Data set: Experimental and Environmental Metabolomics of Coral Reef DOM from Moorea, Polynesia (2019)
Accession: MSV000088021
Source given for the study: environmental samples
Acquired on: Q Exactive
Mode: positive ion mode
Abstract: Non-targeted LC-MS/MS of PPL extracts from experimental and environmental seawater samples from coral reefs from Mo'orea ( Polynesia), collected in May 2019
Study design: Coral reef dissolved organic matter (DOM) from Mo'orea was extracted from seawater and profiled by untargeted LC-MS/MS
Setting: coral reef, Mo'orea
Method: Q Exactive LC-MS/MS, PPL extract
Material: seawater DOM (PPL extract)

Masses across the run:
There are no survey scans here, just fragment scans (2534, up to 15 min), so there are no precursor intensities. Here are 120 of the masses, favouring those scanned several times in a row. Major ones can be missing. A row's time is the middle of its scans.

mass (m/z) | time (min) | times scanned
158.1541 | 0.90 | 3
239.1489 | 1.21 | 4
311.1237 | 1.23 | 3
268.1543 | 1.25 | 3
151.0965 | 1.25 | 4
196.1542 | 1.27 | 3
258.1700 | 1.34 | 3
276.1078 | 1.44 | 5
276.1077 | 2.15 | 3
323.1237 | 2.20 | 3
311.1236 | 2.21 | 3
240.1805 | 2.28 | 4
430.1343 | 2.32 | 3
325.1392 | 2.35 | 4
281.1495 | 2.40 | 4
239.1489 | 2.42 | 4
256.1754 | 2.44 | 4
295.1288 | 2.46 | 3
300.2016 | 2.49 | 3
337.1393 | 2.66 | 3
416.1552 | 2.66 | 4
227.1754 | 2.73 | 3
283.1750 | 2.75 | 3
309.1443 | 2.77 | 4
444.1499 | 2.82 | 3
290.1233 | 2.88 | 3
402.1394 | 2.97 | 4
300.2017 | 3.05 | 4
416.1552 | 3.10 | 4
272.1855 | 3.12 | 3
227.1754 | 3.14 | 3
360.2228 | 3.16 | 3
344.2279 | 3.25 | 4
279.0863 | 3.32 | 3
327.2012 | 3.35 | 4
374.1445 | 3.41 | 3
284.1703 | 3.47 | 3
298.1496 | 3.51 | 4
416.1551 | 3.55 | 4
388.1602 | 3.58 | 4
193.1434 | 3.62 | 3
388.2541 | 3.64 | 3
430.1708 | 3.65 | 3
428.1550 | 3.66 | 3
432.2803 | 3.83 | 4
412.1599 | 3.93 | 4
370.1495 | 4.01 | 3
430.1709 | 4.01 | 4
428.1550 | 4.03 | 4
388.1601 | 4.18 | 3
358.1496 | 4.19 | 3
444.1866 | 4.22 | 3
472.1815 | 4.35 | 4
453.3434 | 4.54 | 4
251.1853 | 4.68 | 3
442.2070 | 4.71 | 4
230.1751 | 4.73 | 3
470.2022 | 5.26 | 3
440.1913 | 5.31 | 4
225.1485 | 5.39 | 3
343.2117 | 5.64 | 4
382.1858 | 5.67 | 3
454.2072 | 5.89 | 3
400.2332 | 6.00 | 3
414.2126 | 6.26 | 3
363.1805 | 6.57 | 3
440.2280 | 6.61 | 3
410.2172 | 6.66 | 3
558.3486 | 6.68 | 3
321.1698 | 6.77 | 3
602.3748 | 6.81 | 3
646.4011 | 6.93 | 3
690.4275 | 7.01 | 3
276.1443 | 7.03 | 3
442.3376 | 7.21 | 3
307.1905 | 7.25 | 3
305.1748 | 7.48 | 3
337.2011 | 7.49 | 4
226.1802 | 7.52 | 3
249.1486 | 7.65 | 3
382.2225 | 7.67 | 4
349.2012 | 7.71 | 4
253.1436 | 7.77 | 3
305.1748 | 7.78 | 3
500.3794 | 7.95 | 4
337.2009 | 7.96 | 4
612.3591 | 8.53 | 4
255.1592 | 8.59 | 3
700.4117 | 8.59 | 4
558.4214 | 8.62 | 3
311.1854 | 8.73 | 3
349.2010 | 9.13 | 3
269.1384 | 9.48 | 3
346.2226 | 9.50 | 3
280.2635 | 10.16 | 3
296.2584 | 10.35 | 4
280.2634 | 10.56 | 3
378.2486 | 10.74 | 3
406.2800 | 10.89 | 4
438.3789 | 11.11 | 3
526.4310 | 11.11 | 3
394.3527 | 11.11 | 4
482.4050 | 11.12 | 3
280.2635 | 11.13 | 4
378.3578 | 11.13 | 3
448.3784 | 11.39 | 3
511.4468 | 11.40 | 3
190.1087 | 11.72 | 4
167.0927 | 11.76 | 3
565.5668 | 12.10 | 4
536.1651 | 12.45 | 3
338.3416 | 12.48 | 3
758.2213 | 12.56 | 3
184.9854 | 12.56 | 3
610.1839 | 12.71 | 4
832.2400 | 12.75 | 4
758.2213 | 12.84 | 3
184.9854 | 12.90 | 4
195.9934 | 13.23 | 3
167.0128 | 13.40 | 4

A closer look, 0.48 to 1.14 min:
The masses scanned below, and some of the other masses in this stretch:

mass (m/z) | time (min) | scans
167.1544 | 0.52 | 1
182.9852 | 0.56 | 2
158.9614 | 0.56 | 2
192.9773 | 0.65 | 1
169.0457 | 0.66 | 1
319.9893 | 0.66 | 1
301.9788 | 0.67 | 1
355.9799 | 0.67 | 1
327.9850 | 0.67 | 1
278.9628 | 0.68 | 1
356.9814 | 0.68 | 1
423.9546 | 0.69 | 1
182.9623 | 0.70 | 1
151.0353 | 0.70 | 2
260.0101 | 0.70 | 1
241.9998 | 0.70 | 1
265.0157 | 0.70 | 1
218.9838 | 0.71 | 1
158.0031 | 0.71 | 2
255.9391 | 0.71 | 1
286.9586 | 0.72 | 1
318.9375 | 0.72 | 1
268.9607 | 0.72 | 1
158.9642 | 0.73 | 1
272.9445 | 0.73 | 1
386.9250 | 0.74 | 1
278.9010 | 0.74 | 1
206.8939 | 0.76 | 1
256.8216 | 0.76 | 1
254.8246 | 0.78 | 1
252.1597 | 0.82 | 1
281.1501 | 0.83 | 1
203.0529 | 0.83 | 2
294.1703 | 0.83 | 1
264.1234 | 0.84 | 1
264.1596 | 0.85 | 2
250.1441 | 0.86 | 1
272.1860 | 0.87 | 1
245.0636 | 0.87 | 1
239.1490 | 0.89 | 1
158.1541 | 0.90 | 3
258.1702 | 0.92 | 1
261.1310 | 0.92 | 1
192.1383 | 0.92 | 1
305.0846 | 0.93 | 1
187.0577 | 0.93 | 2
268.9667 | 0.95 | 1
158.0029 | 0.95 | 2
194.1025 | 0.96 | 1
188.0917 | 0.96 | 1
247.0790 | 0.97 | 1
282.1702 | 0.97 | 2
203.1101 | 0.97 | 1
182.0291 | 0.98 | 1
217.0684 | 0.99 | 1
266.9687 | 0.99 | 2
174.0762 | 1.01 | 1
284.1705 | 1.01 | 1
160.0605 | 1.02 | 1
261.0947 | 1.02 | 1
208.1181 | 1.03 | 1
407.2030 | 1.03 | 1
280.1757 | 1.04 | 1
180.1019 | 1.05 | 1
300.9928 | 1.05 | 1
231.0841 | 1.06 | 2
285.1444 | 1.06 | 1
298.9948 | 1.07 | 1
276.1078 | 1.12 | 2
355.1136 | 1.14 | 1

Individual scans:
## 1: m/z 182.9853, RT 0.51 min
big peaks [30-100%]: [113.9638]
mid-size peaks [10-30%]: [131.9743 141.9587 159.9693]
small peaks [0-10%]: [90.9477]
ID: Reads as inorganic or metal-containing ion.

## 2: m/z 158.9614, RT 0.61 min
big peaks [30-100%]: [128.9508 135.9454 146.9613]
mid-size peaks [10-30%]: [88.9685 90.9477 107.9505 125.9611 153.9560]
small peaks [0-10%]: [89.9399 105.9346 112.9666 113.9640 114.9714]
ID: Reads as salt cluster ion.

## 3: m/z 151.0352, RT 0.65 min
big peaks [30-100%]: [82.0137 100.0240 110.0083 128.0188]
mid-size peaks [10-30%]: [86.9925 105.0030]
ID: Reads as magnesium adduct ion (MgC5H7N2O2+).

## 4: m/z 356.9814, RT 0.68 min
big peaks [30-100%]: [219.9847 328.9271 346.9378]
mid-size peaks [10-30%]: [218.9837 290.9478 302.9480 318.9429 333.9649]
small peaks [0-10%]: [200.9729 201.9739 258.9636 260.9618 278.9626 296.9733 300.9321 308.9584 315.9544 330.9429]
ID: Reads as inorganic or metal-containing ion.

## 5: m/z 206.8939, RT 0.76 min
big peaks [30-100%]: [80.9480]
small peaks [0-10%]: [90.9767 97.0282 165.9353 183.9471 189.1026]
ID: Reads as salt cluster ion (CHO2Cl2Na4+).

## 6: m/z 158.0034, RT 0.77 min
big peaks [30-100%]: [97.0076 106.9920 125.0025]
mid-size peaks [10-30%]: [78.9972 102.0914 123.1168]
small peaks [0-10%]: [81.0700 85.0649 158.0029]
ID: Unknown.

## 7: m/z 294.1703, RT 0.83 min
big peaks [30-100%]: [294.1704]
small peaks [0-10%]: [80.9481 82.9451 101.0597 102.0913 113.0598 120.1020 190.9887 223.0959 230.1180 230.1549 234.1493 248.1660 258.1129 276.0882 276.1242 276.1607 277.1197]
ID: Composition C16H24NO4+; not identified further. A better scan would help confirm this.

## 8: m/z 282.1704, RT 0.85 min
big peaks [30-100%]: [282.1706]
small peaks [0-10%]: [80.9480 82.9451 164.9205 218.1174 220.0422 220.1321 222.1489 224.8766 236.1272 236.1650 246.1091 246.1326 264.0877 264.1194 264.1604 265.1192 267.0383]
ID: Composition C15H24NO4+; not identified further. A better scan would help confirm this.

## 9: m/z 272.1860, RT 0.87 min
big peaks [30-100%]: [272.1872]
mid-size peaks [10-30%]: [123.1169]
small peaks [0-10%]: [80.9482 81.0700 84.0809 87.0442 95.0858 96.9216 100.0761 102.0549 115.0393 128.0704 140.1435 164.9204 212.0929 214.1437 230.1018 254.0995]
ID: C14H26NO4+; most likely C14H25NO4 as [M+H]+. No structure assigned.
Peak formulas, by exact mass: m/z 81.0700 C6H9+; m/z 84.0809 C5H10N+; m/z 87.0442 C4H7O2+; m/z 95.0858 C7H11+; m/z 100.0761 C5H10NO+; m/z 102.0549 C4H8NO2+; m/z 115.0393 C5H7O3+; m/z 123.1169 C9H15+; m/z 128.0704 C6H10NO2+; m/z 140.1435 C9H18N+; m/z 214.1437 C11H20NO3+ loss of C3H6O; m/z 272.1872 C14H26NO4+ precursor
Ranked candidates for C14H25NO4 [M+H]+: CC1(C)CC(OC(=O)CCCC(=O)O)CC(C)(C)N1 0.42; CC(CC(=O)OC1CC(C)(C)NC(C)(C)C1)C(=O)O 0.03; CC(C)=CCCC(C)CNC(CCC(=O)O)C(=O)O 0.03; other 0.52

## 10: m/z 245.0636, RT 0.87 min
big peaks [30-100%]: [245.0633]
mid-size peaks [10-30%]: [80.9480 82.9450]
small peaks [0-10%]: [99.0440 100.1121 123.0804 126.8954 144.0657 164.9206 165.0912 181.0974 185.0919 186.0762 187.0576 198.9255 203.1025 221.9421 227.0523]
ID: Mass differences fit H2O to 227.0523. Fragments with one fitting formula: 99.0440 C5H7O2+.

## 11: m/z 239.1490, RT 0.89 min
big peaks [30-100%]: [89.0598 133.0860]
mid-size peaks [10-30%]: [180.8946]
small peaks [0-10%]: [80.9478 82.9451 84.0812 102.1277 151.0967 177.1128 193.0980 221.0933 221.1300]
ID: [M+H]+ of C10H22O6, probably pentaethylene glycol, OCCOCCOCCOCCOCCO.
Peak formulas, by exact mass: m/z 89.0598 C4H9O2+ (piece *CCOCCO); m/z 133.0860 C6H13O3+ (piece *CCOCCOCCO); m/z 177.1128 C8H17O4+ (piece *CCOCCOCCOCCO)
Ranked candidates for C10H22O6 [M+H]+: pentaethylene glycol, OCCOCCOCCOCCOCCO 0.85; other 0.15

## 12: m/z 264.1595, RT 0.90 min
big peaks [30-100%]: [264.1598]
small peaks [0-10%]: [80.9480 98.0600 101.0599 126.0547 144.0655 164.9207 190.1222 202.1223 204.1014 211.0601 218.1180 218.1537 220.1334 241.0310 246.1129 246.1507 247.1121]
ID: C15H22NO3+; most likely C15H21NO3 as [M+H]+. No structure assigned.

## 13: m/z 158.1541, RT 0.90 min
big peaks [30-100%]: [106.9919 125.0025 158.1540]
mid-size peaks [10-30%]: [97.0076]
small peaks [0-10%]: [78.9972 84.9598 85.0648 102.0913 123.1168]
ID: Composition C9H20NO+; not identified further. A better scan would help confirm this.

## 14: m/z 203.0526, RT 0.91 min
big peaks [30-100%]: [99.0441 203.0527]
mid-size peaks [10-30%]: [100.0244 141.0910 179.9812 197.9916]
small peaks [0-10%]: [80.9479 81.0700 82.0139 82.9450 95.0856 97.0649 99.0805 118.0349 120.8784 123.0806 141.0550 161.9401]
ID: Best ion formula, uncertain: C6H12NaO6+.

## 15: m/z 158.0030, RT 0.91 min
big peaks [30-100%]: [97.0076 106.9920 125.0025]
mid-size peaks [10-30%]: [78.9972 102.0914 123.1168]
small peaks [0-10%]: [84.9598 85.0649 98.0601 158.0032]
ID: No annotation.

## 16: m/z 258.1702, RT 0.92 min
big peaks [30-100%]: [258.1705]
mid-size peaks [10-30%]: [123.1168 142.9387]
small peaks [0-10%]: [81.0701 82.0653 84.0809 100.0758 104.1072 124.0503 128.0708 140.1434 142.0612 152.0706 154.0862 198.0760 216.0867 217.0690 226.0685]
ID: Best ion formula, uncertain: C13H24NO4+.
Peak formulas, by exact mass: m/z 81.0701 C6H9+; m/z 82.0653 C5H8N+; m/z 84.0809 C5H10N+; m/z 100.0758 C5H10NO+; m/z 104.1072 C5H14NO+; m/z 123.1168 C9H15+; m/z 128.0708 C6H10NO2+; m/z 140.1434 C9H18N+; m/z 154.0862 C8H12NO2+; m/z 258.1705 C13H24NO4+ precursor

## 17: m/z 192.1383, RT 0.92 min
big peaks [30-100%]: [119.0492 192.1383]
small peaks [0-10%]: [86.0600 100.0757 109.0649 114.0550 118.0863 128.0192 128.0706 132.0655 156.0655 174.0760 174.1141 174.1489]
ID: Composition C12H18NO+; not identified further. A better scan would help confirm this.
Peak formulas, by exact mass: m/z 100.0757 C5H10NO+ loss of C7H8; m/z 119.0492 C8H7O+ loss of C4H11N; m/z 192.1383 C12H18NO+ precursor

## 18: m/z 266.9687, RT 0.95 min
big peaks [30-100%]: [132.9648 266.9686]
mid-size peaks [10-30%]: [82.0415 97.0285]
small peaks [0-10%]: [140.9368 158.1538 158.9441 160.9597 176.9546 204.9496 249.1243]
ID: Not annotated.

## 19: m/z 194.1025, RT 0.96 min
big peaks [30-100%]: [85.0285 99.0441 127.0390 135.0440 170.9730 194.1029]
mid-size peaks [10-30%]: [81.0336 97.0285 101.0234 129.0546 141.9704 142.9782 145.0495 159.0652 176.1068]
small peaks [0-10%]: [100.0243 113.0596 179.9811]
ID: C7H16NO5+; most likely C7H12O5 as [M+NH4]+. No structure assigned.
Peak formulas, by exact mass: m/z 81.0336 C5H5O+; m/z 85.0285 C4H5O2+; m/z 97.0285 C5H5O2+; m/z 99.0441 C5H7O2+; m/z 101.0234 C4H5O3+; m/z 113.0596 C6H9O2+; m/z 127.0390 C6H7O3+; m/z 129.0546 C6H9O3+; m/z 145.0495 C6H9O4+; m/z 159.0652 C7H11O4+ loss of H2O + NH3; m/z 194.1029 C7H16NO5+ precursor

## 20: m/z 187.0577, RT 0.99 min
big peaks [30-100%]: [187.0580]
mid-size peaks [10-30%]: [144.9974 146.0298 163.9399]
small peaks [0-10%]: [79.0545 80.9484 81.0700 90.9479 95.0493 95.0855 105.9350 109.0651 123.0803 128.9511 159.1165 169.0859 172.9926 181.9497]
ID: Best ion formula, uncertain: C6H12NaO5+. A better scan would help confirm this.

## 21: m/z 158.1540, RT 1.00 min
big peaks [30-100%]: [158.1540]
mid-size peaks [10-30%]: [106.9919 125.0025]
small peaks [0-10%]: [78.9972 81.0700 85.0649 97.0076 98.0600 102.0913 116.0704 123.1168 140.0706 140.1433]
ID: Composition C9H20NO+; not identified further. A better scan would help confirm this.

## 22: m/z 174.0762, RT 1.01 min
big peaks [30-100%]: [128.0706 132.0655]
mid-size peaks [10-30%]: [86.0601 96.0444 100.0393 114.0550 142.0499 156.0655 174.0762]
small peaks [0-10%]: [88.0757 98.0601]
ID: C7H12NO4+; most likely C7H11NO4 as [M+H]+. No structure assigned.
Peak formulas, by exact mass: m/z 86.0601 C4H8NO+ loss of C3H4O3; m/z 88.0757 C4H10NO+ loss of C3H2O3; m/z 96.0444 C5H6NO+ loss of C2H6O3; m/z 100.0393 C4H6NO2+ loss of C3H6O2; m/z 114.0550 C5H8NO2+ loss of C2H4O2; m/z 128.0706 C6H10NO2+ loss of CH2O2; m/z 132.0655 C5H10NO3+ loss of C2H2O; m/z 142.0499 C6H8NO3+ loss of CH4O; m/z 156.0655 C7H10NO3+ loss of H2O; m/z 174.0762 C7H12NO4+ precursor

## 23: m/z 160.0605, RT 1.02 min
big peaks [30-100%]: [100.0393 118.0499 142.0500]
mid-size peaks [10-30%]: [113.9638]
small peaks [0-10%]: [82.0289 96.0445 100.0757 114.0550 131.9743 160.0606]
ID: C6H10NO4+; most likely C6H9NO4 as [M+H]+. No structure assigned.
Peak formulas, by exact mass: m/z 96.0445 C5H6NO+ loss of CH2O2 + H2O; m/z 100.0393 C4H6NO2+ loss of C2H4O2; m/z 114.0550 C5H8NO2+ loss of CH2O2; m/z 118.0499 C4H8NO3+ loss of C2H2O; m/z 142.0500 C6H8NO3+ loss of H2O; m/z 160.0606 C6H10NO4+ precursor

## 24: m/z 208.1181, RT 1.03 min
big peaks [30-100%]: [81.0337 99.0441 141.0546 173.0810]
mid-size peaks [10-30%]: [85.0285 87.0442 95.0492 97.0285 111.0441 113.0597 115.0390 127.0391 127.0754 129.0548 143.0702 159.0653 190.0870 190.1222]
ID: Composition C8H18NO5+; not identified further.
Peak formulas, by exact mass: m/z 81.0337 C5H5O+; m/z 85.0285 C4H5O2+; m/z 87.0442 C4H7O2+; m/z 95.0492 C6H7O+; m/z 97.0285 C5H5O2+; m/z 99.0441 C5H7O2+; m/z 111.0441 C6H7O2+; m/z 113.0597 C6H9O2+; m/z 115.0390 C5H7O3+; m/z 127.0391 C6H7O3+; m/z 127.0754 C7H11O2+; m/z 129.0548 C6H9O3+; m/z 141.0546 C7H9O3+; m/z 143.0702 C7H11O3+; m/z 159.0653 C7H11O4+; m/z 173.0810 C8H13O4+ loss of H2O + NH3

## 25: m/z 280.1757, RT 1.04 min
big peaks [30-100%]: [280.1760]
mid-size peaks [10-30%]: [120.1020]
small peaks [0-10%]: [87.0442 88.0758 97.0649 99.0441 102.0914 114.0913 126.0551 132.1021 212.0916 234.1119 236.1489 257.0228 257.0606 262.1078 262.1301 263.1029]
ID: Composition C12H26NO6+; not identified further. Another ion of the same compound would help confirm this.
Peak formulas, by exact mass: m/z 87.0442 C4H7O2+; m/z 88.0758 C4H10NO+; m/z 97.0649 C6H9O+; m/z 99.0441 C5H7O2+; m/z 102.0914 C5H12NO+; m/z 114.0913 C6H12NO+; m/z 120.1020 C5H14NO2+; m/z 126.0551 C6H8NO2+; m/z 132.1021 C6H14NO2+; m/z 236.1489 C10H22NO5+ loss of C2H4O; m/z 280.1760 C12H26NO6+ precursor

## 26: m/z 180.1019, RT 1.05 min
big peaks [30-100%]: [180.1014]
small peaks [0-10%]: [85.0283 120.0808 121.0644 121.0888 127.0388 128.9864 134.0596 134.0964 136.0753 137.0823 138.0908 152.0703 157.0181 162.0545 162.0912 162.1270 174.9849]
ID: C10H14NO2+; most likely C10H13NO2 as [M+H]+. No structure assigned.
Peak formulas, by exact mass: m/z 85.0283 C4H5O2+ loss of C6H9N; m/z 120.0808 C8H10N+ loss of C2H4O2; m/z 121.0644 C8H9O+ loss of C2H5NO; m/z 121.0888 C8H11N+•; m/z 134.0596 C8H8NO+ loss of C2H6O; m/z 134.0964 C9H12N+ loss of CH2O2; m/z 136.0753 C8H10NO+ loss of C2H4O; m/z 138.0908 C8H12NO+ loss of C2H2O; m/z 152.0703 C8H10NO2+ loss of C2H4; m/z 162.0912 C10H12NO+ loss of H2O; m/z 180.1014 C10H14NO2+ precursor

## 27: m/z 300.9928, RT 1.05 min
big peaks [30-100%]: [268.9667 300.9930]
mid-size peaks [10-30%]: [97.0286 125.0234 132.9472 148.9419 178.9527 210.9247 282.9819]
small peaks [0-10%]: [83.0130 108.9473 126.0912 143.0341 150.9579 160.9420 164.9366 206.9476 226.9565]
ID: Reads as inorganic or metal-containing ion.

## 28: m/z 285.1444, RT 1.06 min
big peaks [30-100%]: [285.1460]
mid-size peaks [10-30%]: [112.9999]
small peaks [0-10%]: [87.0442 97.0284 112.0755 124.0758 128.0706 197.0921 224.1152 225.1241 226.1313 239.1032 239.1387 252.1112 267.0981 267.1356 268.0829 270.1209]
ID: C13H21N2O5+; most likely C13H20N2O5 as [M+H]+. No structure assigned. Likely class: Carboxylic acids and derivatives.
Peak formulas, by exact mass: m/z 87.0442 C4H7O2+; m/z 97.0284 C5H5O2+; m/z 112.0755 C6H10NO+; m/z 124.0758 C7H10NO+; m/z 128.0706 C6H10NO2+; m/z 197.0921 C9H13N2O3+ loss of C4H8O2; m/z 224.1152 C11H16N2O3+•; m/z 225.1241 C11H17N2O3+ loss of C2H4O2; m/z 226.1313 C11H18N2O3+•; m/z 239.1032 C11H15N2O4+ loss of C2H6O; m/z 239.1387 C12H19N2O3+ loss of CH2O2; m/z 252.1112 C12H16N2O4+•; m/z 270.1209 C12H18N2O5+•; m/z 285.1460 C13H21N2O5+ precursor
Ranked candidates for C13H20N2O5 [M+H]+: Palythene, CC=CNC1=C(OC)C(=NCC(=O)O)CC(O)(CO)C1 0.30; other 0.70

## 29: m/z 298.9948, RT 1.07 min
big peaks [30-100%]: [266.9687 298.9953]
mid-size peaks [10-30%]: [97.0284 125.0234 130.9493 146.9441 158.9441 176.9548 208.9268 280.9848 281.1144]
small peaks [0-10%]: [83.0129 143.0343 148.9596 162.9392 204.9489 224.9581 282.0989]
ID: Mass differences fit H2O to 280.9848, CH4O to 266.9687. Fragments with one fitting formula: 125.0234 C6H5O3+, 97.0284 C5H5O2+, 83.0129 C4H3O2+. Candidate ion formulas, none certain: C11H8O8P+, score 0.24.

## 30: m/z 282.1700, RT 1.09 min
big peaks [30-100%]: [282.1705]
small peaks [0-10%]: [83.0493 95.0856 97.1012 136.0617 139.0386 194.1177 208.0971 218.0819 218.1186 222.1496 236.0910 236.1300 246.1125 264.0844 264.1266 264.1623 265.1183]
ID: Best ion formula, uncertain: C15H24NO4+.
Peak formulas, by exact mass: m/z 83.0493 C5H7O+; m/z 95.0856 C7H11+; m/z 97.1012 C7H13+; m/z 139.0386 C7H7O3+; m/z 194.1177 C11H16NO2+ loss of C4H8O2; m/z 208.0971 C11H14NO3+ loss of C4H10O; m/z 218.1186 C13H16NO2+; m/z 222.1496 C13H20NO2+ loss of C2H4O2; m/z 282.1705 C15H24NO4+ precursor

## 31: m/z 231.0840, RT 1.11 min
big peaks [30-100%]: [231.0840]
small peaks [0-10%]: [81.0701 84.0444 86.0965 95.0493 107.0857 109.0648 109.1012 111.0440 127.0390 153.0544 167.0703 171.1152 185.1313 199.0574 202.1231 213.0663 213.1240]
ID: Mass differences fit CH4O to 199.0574. Fragments with one fitting formula: 107.0857 C8H11+, 95.0493 C6H7O+, 84.0444 C4H6NO+, 81.0701 C6H9+.

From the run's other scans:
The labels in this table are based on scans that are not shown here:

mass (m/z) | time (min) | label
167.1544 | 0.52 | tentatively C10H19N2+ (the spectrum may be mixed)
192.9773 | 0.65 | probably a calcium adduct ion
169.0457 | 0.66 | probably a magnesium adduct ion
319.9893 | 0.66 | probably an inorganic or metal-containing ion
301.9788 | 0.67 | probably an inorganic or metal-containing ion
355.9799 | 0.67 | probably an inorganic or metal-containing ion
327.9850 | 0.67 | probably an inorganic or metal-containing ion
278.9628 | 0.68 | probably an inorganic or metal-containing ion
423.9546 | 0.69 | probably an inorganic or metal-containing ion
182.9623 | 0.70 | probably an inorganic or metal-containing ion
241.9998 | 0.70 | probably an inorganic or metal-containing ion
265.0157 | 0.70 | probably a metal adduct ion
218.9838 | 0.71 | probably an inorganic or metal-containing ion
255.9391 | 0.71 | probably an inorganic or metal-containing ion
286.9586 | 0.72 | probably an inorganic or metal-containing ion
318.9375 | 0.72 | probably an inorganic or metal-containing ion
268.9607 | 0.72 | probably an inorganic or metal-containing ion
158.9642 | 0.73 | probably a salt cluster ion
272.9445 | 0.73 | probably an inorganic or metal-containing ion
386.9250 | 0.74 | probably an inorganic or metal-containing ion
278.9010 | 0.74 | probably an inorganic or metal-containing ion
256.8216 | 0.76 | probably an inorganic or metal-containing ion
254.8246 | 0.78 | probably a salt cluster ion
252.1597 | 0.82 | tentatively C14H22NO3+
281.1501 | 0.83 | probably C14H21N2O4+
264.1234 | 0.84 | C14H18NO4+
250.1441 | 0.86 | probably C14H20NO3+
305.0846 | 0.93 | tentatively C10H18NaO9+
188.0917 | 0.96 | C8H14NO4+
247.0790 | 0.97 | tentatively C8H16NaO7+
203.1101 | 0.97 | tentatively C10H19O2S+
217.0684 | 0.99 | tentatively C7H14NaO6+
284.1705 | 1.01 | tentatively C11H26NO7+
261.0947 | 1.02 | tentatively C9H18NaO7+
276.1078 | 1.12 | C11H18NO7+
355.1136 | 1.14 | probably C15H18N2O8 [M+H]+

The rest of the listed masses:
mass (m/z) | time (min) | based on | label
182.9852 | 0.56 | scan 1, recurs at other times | probably an inorganic or metal-containing ion (perhaps background, or a peak's tail)
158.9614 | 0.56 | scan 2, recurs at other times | probably a salt cluster ion (perhaps background, or a peak's tail)
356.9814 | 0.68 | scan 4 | probably an inorganic or metal-containing ion
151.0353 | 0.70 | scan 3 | probably a magnesium adduct ion
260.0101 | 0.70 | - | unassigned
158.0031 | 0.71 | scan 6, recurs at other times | unassigned (perhaps background, or a peak's tail)
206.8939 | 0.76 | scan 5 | probably a salt cluster ion
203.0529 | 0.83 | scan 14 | tentatively C6H12NaO6+
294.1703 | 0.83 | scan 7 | probably C16H24NO4+
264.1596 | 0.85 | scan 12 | probably C15H21NO3 [M+H]+
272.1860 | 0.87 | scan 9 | probably C14H25NO4 [M+H]+
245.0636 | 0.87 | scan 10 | unassigned
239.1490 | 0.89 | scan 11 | likely pentaethylene glycol, C10H22O6 [M+H]+, usually a lab contaminant
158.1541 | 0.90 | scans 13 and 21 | probably C9H20NO+
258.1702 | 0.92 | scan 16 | tentatively C13H24NO4+
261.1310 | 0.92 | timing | probably [M+Na]+ of the molecule that gives 239.1490 (likely pentaethylene glycol), usually a lab contaminant
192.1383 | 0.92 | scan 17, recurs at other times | probably C12H18NO+ (perhaps background, or a peak's tail)
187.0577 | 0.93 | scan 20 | tentatively C6H12NaO5+
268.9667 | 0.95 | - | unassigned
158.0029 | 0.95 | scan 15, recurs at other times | unassigned (perhaps background, or a peak's tail)
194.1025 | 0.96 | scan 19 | probably C7H12O5 [M+NH4]+
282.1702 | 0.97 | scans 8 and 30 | probably C15H24NO4+
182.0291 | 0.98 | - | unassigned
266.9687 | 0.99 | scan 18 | unassigned
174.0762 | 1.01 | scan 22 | probably C7H11NO4 [M+H]+
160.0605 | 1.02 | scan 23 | probably C6H9NO4 [M+H]+
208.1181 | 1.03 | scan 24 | C8H18NO5+
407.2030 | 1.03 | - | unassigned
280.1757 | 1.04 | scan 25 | probably C12H26NO6+
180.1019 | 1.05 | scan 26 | probably C10H13NO2 [M+H]+
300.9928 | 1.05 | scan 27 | probably an inorganic or metal-containing ion
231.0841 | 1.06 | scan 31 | unassigned
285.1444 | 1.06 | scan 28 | probably C13H20N2O5 [M+H]+
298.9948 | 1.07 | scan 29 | unassigned

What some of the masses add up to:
- At 0.89 min, 2 masses probably come from one molecule, likely pentaethylene glycol (C10H22O6), usually a lab contaminant: 239.1490 [M+H]+ and 261.1310 [M+Na]+.